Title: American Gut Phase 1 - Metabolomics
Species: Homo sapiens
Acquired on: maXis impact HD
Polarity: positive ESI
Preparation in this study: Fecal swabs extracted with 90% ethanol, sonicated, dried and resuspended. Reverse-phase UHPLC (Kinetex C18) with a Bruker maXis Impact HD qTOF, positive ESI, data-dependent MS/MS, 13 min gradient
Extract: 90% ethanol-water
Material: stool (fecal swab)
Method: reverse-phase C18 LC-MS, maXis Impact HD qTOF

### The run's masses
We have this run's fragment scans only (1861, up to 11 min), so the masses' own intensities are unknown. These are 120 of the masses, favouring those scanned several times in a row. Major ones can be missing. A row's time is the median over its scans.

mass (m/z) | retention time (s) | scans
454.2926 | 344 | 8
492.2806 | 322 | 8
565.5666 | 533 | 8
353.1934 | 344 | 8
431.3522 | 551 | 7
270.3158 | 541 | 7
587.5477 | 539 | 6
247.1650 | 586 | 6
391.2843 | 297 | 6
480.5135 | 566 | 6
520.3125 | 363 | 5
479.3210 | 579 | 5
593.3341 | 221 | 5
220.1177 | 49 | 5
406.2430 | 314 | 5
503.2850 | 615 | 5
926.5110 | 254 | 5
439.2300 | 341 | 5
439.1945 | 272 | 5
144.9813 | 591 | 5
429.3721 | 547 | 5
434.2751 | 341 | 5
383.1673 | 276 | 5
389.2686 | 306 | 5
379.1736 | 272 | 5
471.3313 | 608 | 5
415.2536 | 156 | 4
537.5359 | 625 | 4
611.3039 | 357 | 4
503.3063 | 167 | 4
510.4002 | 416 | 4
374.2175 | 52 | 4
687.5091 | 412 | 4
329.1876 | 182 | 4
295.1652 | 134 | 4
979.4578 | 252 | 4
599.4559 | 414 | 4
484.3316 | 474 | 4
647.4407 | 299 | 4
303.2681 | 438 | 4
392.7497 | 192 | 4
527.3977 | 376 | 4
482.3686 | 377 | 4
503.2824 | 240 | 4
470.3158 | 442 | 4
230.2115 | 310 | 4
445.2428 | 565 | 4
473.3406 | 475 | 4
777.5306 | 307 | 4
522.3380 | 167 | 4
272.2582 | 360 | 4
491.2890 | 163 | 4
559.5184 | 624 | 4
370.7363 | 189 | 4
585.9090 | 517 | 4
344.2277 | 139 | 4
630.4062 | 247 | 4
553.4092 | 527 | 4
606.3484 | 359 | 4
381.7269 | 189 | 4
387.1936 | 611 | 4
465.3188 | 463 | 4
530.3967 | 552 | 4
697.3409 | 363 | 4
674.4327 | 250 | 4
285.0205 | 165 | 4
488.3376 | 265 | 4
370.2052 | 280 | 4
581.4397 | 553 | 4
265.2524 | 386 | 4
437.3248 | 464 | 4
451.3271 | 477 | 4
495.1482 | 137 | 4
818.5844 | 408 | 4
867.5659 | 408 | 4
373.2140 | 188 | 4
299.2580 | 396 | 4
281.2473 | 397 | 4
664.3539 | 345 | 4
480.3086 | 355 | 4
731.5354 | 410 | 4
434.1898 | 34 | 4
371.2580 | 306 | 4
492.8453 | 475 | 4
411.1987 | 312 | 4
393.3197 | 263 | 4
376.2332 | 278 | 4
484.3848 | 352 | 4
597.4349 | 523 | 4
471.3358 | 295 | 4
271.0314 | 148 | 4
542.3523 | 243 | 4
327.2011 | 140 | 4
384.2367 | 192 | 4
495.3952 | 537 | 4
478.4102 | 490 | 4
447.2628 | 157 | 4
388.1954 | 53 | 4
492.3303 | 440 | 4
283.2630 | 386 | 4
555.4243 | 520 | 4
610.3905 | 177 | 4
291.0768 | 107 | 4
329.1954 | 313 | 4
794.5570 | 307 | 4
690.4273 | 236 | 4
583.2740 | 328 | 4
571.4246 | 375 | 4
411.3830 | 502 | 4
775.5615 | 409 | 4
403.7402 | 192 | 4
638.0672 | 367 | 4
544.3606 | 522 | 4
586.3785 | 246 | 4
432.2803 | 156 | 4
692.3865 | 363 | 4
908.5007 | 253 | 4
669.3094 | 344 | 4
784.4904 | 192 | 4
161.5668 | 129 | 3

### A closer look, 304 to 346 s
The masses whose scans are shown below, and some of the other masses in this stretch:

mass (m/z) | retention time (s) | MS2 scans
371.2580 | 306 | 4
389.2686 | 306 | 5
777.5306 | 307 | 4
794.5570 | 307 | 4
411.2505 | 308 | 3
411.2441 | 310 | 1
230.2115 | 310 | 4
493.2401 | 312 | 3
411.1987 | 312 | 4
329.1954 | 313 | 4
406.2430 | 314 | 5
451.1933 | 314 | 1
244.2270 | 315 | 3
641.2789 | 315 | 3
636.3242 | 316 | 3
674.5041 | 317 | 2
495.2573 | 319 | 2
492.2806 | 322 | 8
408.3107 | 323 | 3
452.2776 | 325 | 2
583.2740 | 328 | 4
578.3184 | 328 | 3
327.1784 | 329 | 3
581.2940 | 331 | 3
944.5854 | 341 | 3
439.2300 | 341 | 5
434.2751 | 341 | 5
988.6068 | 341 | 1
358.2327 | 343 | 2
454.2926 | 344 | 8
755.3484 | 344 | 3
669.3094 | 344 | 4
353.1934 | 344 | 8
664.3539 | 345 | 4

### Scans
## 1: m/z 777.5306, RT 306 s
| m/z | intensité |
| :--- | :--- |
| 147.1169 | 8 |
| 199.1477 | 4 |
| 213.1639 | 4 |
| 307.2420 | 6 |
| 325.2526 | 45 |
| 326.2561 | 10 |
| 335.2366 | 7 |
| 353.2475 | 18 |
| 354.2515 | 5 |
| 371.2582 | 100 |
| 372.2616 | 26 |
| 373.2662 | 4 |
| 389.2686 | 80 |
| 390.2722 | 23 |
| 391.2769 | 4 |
Composition C48H73O8+; not identified further. Estimated probability 1.00. Likely class: Steroids and steroid derivatives.
Peak formulas, by exact mass: 147.1169 C11H15+ | 213.1639 C16H21+ | 307.2420 C23H31+ | 325.2526 C23H33O+ | 335.2366 C24H31O+ | 353.2475 C24H33O2+ | 371.2582 C24H35O3+ | 389.2686 C24H37O4+

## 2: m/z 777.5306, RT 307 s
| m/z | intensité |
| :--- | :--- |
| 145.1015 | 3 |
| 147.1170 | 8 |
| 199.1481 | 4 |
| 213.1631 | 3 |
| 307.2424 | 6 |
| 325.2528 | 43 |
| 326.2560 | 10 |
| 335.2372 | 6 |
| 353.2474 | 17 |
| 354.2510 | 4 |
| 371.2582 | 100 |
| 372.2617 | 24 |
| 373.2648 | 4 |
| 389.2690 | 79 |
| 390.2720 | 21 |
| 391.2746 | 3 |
Composition C48H73O8+; not identified further. Estimated probability 1.00. Likely class: Steroids and steroid derivatives.
Peak formulas, by exact mass: 147.1170 C11H15+ | 307.2424 C23H31+ | 325.2528 C23H33O+ | 335.2372 C24H31O+ | 353.2474 C24H33O2+ | 371.2582 C24H35O3+ | 389.2690 C24H37O4+

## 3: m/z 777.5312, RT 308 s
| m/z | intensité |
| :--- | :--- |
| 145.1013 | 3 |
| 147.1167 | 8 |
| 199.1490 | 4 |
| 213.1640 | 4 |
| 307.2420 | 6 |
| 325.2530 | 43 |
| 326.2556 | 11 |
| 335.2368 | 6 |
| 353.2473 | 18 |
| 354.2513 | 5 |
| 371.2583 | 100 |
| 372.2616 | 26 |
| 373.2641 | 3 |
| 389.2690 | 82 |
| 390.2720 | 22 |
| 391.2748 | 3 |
Composition C48H73O8+; not identified further. Estimated probability 1.00. Likely class: Steroids and steroid derivatives.
Peak formulas, by exact mass: 147.1167 C11H15+ | 213.1640 C16H21+ | 307.2420 C23H31+ | 325.2530 C23H33O+ | 335.2368 C24H31O+ | 353.2473 C24H33O2+ | 371.2583 C24H35O3+ | 389.2690 C24H37O4+

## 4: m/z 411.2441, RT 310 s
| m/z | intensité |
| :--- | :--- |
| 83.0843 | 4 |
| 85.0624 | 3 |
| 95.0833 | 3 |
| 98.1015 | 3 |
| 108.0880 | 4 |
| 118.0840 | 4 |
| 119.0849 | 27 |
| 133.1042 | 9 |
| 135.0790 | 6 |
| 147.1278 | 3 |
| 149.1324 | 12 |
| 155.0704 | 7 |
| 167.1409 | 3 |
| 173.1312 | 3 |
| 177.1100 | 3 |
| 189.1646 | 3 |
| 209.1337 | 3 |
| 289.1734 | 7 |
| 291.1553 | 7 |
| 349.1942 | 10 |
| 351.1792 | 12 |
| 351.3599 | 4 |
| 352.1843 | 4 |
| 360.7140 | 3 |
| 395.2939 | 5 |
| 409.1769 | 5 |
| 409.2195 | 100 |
Fragments with one fitting formula: 155.0704 C8H11O3+, 149.1324 C11H17+, 119.0849 C9H11+.

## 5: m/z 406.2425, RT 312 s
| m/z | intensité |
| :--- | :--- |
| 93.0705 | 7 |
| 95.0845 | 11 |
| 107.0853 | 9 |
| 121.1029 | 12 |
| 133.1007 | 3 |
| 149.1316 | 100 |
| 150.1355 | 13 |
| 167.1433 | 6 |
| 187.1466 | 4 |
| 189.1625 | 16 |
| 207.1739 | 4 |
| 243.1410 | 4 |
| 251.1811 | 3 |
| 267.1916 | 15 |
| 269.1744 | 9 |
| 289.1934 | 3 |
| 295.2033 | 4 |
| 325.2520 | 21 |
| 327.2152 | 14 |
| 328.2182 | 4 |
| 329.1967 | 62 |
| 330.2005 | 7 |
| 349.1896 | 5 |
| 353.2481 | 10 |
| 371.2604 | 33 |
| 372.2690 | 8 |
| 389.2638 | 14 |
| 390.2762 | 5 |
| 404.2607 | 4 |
Likely formula C19H32O8 ([M+NH4]+, ion C19H36NO8+). Estimated probability 0.96. Likely class: Carboxylic acids and derivatives.
Peak formulas, by exact mass: 93.0705 C7H9+ | 95.0845 C7H11+ | 107.0853 C8H11+ | 149.1316 C11H17+ | 167.1433 C11H19O+ | 187.1466 C14H19+ | 189.1625 C14H21+ | 207.1739 C14H23O+ (loss of C5H13NO7) | 269.1744 C15H25O4+ (loss of C4H11NO4) | 327.2152 C18H31O5+ (loss of CH5NO3) | 329.1967 C17H29O6+ (loss of C2H7NO2)

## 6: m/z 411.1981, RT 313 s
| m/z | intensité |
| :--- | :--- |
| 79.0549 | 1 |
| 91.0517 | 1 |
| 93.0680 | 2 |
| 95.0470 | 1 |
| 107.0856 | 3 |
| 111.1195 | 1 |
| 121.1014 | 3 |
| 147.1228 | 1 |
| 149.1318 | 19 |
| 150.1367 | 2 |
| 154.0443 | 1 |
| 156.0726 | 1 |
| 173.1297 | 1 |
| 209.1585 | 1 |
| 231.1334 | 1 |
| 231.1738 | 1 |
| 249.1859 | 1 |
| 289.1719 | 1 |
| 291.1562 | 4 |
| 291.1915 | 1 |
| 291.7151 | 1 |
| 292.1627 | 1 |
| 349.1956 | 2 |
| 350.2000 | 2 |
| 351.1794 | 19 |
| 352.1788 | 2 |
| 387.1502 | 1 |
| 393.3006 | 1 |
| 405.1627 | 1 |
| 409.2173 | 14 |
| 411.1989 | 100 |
Elutes with scan 5, and the two masses fit one molecule, C19H32O8, as [M+NH4]+ there and [M+Na]+ here. So this ion is probably C19H32NaO8+.
Peak formulas, by exact mass: 79.0549 C6H7+ | 95.0470 C4H8NaO+ | 107.0856 C8H11+ | 121.1014 C9H13+ | 149.1318 C11H17+ | 231.1738 C16H23O+ | 291.1562 C15H24NaO4+ (loss of C4H8O4) | 291.1915 C16H28NaO3+ (loss of C3H4O5) | 351.1794 C19H27O6+ | 411.1989 C19H32NaO8+ (precursor)

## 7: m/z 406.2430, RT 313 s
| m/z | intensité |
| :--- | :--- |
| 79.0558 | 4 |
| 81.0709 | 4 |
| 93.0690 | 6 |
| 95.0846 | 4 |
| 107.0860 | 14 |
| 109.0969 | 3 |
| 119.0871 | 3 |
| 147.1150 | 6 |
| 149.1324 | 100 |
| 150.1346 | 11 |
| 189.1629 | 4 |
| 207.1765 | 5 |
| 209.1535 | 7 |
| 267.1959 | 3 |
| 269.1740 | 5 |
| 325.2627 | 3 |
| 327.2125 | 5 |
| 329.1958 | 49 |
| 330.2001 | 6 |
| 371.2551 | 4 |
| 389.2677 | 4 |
Likely formula C19H32O8 ([M+NH4]+, ion C19H36NO8+). Estimated probability 0.96. Likely class: Carboxylic acids and derivatives.
Peak formulas, by exact mass: 93.0690 C7H9+ | 95.0846 C7H11+ | 107.0860 C8H11+ | 149.1324 C11H17+ | 189.1629 C14H21+ | 209.1535 C13H21O2+ (loss of C6H15NO6) | 269.1740 C15H25O4+ (loss of C4H11NO4) | 329.1958 C17H29O6+ (loss of C2H7NO2)

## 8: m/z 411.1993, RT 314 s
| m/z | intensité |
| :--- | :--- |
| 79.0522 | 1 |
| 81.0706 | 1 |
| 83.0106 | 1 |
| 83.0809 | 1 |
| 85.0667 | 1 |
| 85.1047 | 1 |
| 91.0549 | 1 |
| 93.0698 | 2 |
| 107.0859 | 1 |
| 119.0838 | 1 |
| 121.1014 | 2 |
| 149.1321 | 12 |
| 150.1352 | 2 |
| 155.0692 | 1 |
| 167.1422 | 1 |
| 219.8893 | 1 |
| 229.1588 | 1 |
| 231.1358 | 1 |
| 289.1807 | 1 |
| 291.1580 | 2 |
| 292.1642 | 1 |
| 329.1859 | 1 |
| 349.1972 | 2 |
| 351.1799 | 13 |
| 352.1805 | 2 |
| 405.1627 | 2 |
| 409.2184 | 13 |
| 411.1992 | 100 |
Comes out with scan 5, and together they fit one molecule, C19H32O8, as [M+NH4]+ there and [M+Na]+ here. So this ion is probably C19H32NaO8+.
Peak formulas, by exact mass: 83.0106 C2H4NaO2+ | 93.0698 C7H9+ | 107.0859 C8H11+ | 121.1014 C9H13+ | 149.1321 C11H17+ | 155.0692 C8H11O3+ | 167.1422 C11H19O+ | 229.1588 C16H21O+ | 231.1358 C13H20NaO2+ (loss of C6H12O6) | 289.1807 C18H25O3+ | 291.1580 C17H23O4+ | 349.1972 C18H30NaO5+ (loss of CH2O3) | 351.1799 C19H27O6+ | 411.1992 C19H32NaO8+ (precursor)

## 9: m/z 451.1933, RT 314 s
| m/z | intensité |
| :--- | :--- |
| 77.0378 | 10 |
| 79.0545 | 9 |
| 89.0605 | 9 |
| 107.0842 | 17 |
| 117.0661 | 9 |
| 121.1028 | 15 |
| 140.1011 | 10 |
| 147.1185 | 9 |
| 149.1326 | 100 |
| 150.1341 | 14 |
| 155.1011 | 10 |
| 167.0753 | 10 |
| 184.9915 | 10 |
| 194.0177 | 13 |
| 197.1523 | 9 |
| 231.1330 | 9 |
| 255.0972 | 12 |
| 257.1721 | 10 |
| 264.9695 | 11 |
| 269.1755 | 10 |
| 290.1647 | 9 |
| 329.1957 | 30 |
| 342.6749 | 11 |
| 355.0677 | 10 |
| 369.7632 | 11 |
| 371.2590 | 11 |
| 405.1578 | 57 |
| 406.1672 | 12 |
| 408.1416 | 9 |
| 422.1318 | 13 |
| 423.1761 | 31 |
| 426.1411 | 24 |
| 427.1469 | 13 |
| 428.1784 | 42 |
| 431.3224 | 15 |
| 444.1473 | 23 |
Fragments with one fitting formula: 149.1326 C11H17+, 89.0605 C4H9O2+, 79.0545 C6H7+, 77.0378 C6H5+.

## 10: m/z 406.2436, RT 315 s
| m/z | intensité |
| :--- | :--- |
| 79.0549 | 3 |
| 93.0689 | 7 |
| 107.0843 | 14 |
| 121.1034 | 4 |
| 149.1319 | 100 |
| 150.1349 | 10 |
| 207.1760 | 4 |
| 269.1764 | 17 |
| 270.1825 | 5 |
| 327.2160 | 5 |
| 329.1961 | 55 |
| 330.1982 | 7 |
Likely formula C19H32O8 ([M+NH4]+, ion C19H36NO8+). Estimated probability 0.98. Likely class: Carboxylic acids and derivatives.
Peak formulas, by exact mass: 93.0689 C7H9+ | 149.1319 C11H17+ | 269.1764 C18H23NO+• | 327.2160 C18H31O5+ (loss of CH5NO3) | 329.1961 C17H29O6+ (loss of C2H7NO2)

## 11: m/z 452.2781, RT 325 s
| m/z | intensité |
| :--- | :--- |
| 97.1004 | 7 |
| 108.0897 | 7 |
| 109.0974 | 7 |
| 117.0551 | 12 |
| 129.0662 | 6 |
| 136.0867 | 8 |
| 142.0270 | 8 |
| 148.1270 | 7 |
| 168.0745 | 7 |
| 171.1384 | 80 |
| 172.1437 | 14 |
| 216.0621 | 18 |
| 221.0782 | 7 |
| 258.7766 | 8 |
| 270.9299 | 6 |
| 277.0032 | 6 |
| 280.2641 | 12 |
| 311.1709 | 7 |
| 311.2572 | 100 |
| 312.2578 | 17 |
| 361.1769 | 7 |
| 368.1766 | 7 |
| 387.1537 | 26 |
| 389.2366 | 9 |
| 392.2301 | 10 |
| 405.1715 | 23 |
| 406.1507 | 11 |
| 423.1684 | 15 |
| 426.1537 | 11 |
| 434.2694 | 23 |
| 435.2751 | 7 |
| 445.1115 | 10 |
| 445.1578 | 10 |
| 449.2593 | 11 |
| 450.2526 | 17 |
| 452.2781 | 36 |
Lipid: LPE 16:1 (C21H42NO7P, [M+H]+).
Peak formulas, by exact mass: 97.1004 C7H13+ | 117.0551 C5H9O3+ | 142.0270 C2H9NO4P+ | 171.1384 C10H19O2+ | 216.0621 C5H15NO6P+ | 280.2641 C18H34NO+ (loss of C3H9O6P) | 311.2572 C19H35O3+ (loss of C2H8NO4P) | 452.2781 C21H43NO7P+ (precursor)

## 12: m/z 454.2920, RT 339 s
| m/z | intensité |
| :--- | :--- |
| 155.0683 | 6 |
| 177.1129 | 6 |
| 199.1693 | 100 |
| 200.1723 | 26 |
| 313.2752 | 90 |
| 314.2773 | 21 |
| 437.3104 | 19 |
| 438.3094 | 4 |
[M+H]+ of LPE 16:0, C21H44NO7P (rule-based lipid annotation).
Peak formulas, by exact mass: 199.1693 C12H23O2+

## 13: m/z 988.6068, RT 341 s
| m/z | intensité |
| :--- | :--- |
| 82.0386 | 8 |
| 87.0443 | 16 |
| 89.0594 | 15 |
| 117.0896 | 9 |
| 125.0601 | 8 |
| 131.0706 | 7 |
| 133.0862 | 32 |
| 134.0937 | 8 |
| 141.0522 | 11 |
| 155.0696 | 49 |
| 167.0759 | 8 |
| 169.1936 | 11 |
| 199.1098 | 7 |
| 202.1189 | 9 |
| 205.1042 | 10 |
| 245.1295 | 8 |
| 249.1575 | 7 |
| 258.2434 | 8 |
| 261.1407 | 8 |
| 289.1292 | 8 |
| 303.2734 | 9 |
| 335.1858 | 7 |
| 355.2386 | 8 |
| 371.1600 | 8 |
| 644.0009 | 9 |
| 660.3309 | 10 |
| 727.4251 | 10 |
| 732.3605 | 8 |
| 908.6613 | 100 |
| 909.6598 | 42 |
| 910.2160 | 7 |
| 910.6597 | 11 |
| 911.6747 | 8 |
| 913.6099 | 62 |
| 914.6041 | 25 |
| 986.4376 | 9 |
Mass differences fit C2H2O3 to 914.6041. Fragments with one fitting formula: 131.0706 C6H11O3+, 125.0601 C7H9O2+, 89.0594 C4H9O2+, 87.0443 C4H7O2+. Possible markers: 89.0594 (polyethylene glycol unit).

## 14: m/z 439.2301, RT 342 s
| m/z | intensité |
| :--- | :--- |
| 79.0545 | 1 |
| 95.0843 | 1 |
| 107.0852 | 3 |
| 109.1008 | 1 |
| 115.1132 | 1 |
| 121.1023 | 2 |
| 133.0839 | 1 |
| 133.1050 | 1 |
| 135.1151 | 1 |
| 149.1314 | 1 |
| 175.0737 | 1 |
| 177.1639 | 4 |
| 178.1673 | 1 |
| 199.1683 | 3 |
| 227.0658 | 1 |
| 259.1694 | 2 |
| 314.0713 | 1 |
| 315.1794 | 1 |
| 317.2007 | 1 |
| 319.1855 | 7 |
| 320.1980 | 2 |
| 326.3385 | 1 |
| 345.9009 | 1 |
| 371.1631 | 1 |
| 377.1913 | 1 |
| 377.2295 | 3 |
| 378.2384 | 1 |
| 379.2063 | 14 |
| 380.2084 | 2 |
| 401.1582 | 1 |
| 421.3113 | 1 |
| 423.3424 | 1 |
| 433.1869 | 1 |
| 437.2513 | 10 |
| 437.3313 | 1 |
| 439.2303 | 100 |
Likely formula C21H36O8 ([M+Na]+, ion C21H36NaO8+). Estimated probability 0.96. Likely class: Carboxylic acids and derivatives.
Peak formulas, by exact mass: 79.0545 C6H7+ | 107.0852 C8H11+ | 109.1008 C8H13+ | 149.1314 C11H17+ | 175.0737 C9H12NaO2+ | 177.1639 C13H21+ | 199.1683 C12H23O2+ | 315.1794 C16H27O6+ (loss of C5H9NaO2) | 319.1855 C17H28NaO4+ (loss of C4H8O4) | 320.1980 C19H28O4+• | 377.1913 C19H30NaO6+ (loss of C2H6O2) | 377.2295 C20H34NaO5+ (loss of CH2O3) | 379.2063 C19H32NaO6+ (loss of C2H4O2) | 439.2303 C21H36NaO8+ (precursor)

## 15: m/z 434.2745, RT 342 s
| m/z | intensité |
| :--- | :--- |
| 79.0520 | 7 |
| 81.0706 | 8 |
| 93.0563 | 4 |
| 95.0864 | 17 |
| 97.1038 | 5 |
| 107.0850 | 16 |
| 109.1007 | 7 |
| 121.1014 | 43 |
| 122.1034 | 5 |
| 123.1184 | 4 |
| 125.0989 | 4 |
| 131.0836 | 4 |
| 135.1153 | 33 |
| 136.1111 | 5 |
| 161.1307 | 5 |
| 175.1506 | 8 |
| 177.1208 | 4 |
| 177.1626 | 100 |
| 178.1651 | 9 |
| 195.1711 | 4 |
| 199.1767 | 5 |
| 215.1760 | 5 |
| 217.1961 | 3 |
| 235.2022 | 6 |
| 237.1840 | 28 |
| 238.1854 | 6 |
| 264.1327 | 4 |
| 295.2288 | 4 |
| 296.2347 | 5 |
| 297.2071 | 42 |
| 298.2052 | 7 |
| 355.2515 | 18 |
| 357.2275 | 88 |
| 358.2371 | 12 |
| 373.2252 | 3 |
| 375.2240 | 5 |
Comes out with scan 14, and together they fit one molecule, C21H36O8, as [M+Na]+ there and [M+NH4]+ here. The ion is then C21H40NO8+.
Candidates for C21H36O8 [M+NH4]+, with the chance of each: [7-acetyloxy-4,4-bis(3-acetyloxypropyl)heptyl] acetate, CC(=O)OCCCC(CCCOC(C)=O)(CCCOC(C)=O)CCCOC(C)=O, p=0.07 | [(2S,3S,4R)-2,3,4-triacetyloxytridecyl] acetate, CCCCCCCCCC(OC(C)=O)C(OC(C)=O)C(COC(C)=O)OC(C)=O, p=0.05 | something else, p=0.88
Peak formulas, by exact mass: 81.0706 C6H9+ | 107.0850 C8H11+ | 109.1007 C8H13+ | 121.1014 C9H13+ | 177.1626 C13H21+ | 237.1840 C15H25O2+ (loss of C6H15NO6) | 297.2071 C17H29O4+ (loss of C4H11NO4) | 357.2275 C19H33O6+ (loss of C2H7NO2)

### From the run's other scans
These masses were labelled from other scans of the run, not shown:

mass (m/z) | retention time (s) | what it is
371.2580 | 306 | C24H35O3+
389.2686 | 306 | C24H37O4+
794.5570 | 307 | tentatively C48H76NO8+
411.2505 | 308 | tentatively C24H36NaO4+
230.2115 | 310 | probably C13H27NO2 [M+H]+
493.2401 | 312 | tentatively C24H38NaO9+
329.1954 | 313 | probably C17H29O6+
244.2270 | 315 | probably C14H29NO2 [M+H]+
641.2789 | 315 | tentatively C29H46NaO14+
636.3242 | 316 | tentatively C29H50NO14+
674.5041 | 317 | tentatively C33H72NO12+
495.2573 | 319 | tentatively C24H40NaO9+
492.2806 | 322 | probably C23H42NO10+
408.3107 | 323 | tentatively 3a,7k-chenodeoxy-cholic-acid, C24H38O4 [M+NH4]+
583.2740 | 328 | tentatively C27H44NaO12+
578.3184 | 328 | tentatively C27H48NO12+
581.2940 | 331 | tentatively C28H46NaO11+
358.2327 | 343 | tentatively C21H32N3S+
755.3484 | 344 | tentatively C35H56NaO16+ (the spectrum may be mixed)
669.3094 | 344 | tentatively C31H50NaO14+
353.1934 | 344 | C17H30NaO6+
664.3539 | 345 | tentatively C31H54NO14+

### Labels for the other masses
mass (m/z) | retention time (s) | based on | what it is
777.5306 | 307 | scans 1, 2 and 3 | C48H73O8+
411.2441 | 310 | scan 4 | unknown
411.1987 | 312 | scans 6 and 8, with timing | probably [M+Na]+ of the molecule that gives 406.2430 (C19H32O8)
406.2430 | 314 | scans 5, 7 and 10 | probably C19H32O8 [M+NH4]+
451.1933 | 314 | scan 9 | unknown
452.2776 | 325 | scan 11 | LPE 16:1, C21H42NO7P [M+H]+
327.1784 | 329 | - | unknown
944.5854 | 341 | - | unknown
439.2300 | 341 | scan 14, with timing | probably [M+Na]+ of the molecule that gives 434.2751 (C21H36O8)
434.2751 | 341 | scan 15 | probably C21H36O8 [M+NH4]+
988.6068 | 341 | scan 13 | unknown
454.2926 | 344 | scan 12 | LPE 16:0, C21H44NO7P [M+H]+

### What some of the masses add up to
- At 314 s, 2 masses probably come from one molecule, C19H32O8: 406.2430 [M+NH4]+ and 411.1987 [M+Na]+.
- At 341 s, 2 masses probably come from one molecule, C21H36O8: 434.2751 [M+NH4]+ and 439.2300 [M+Na]+.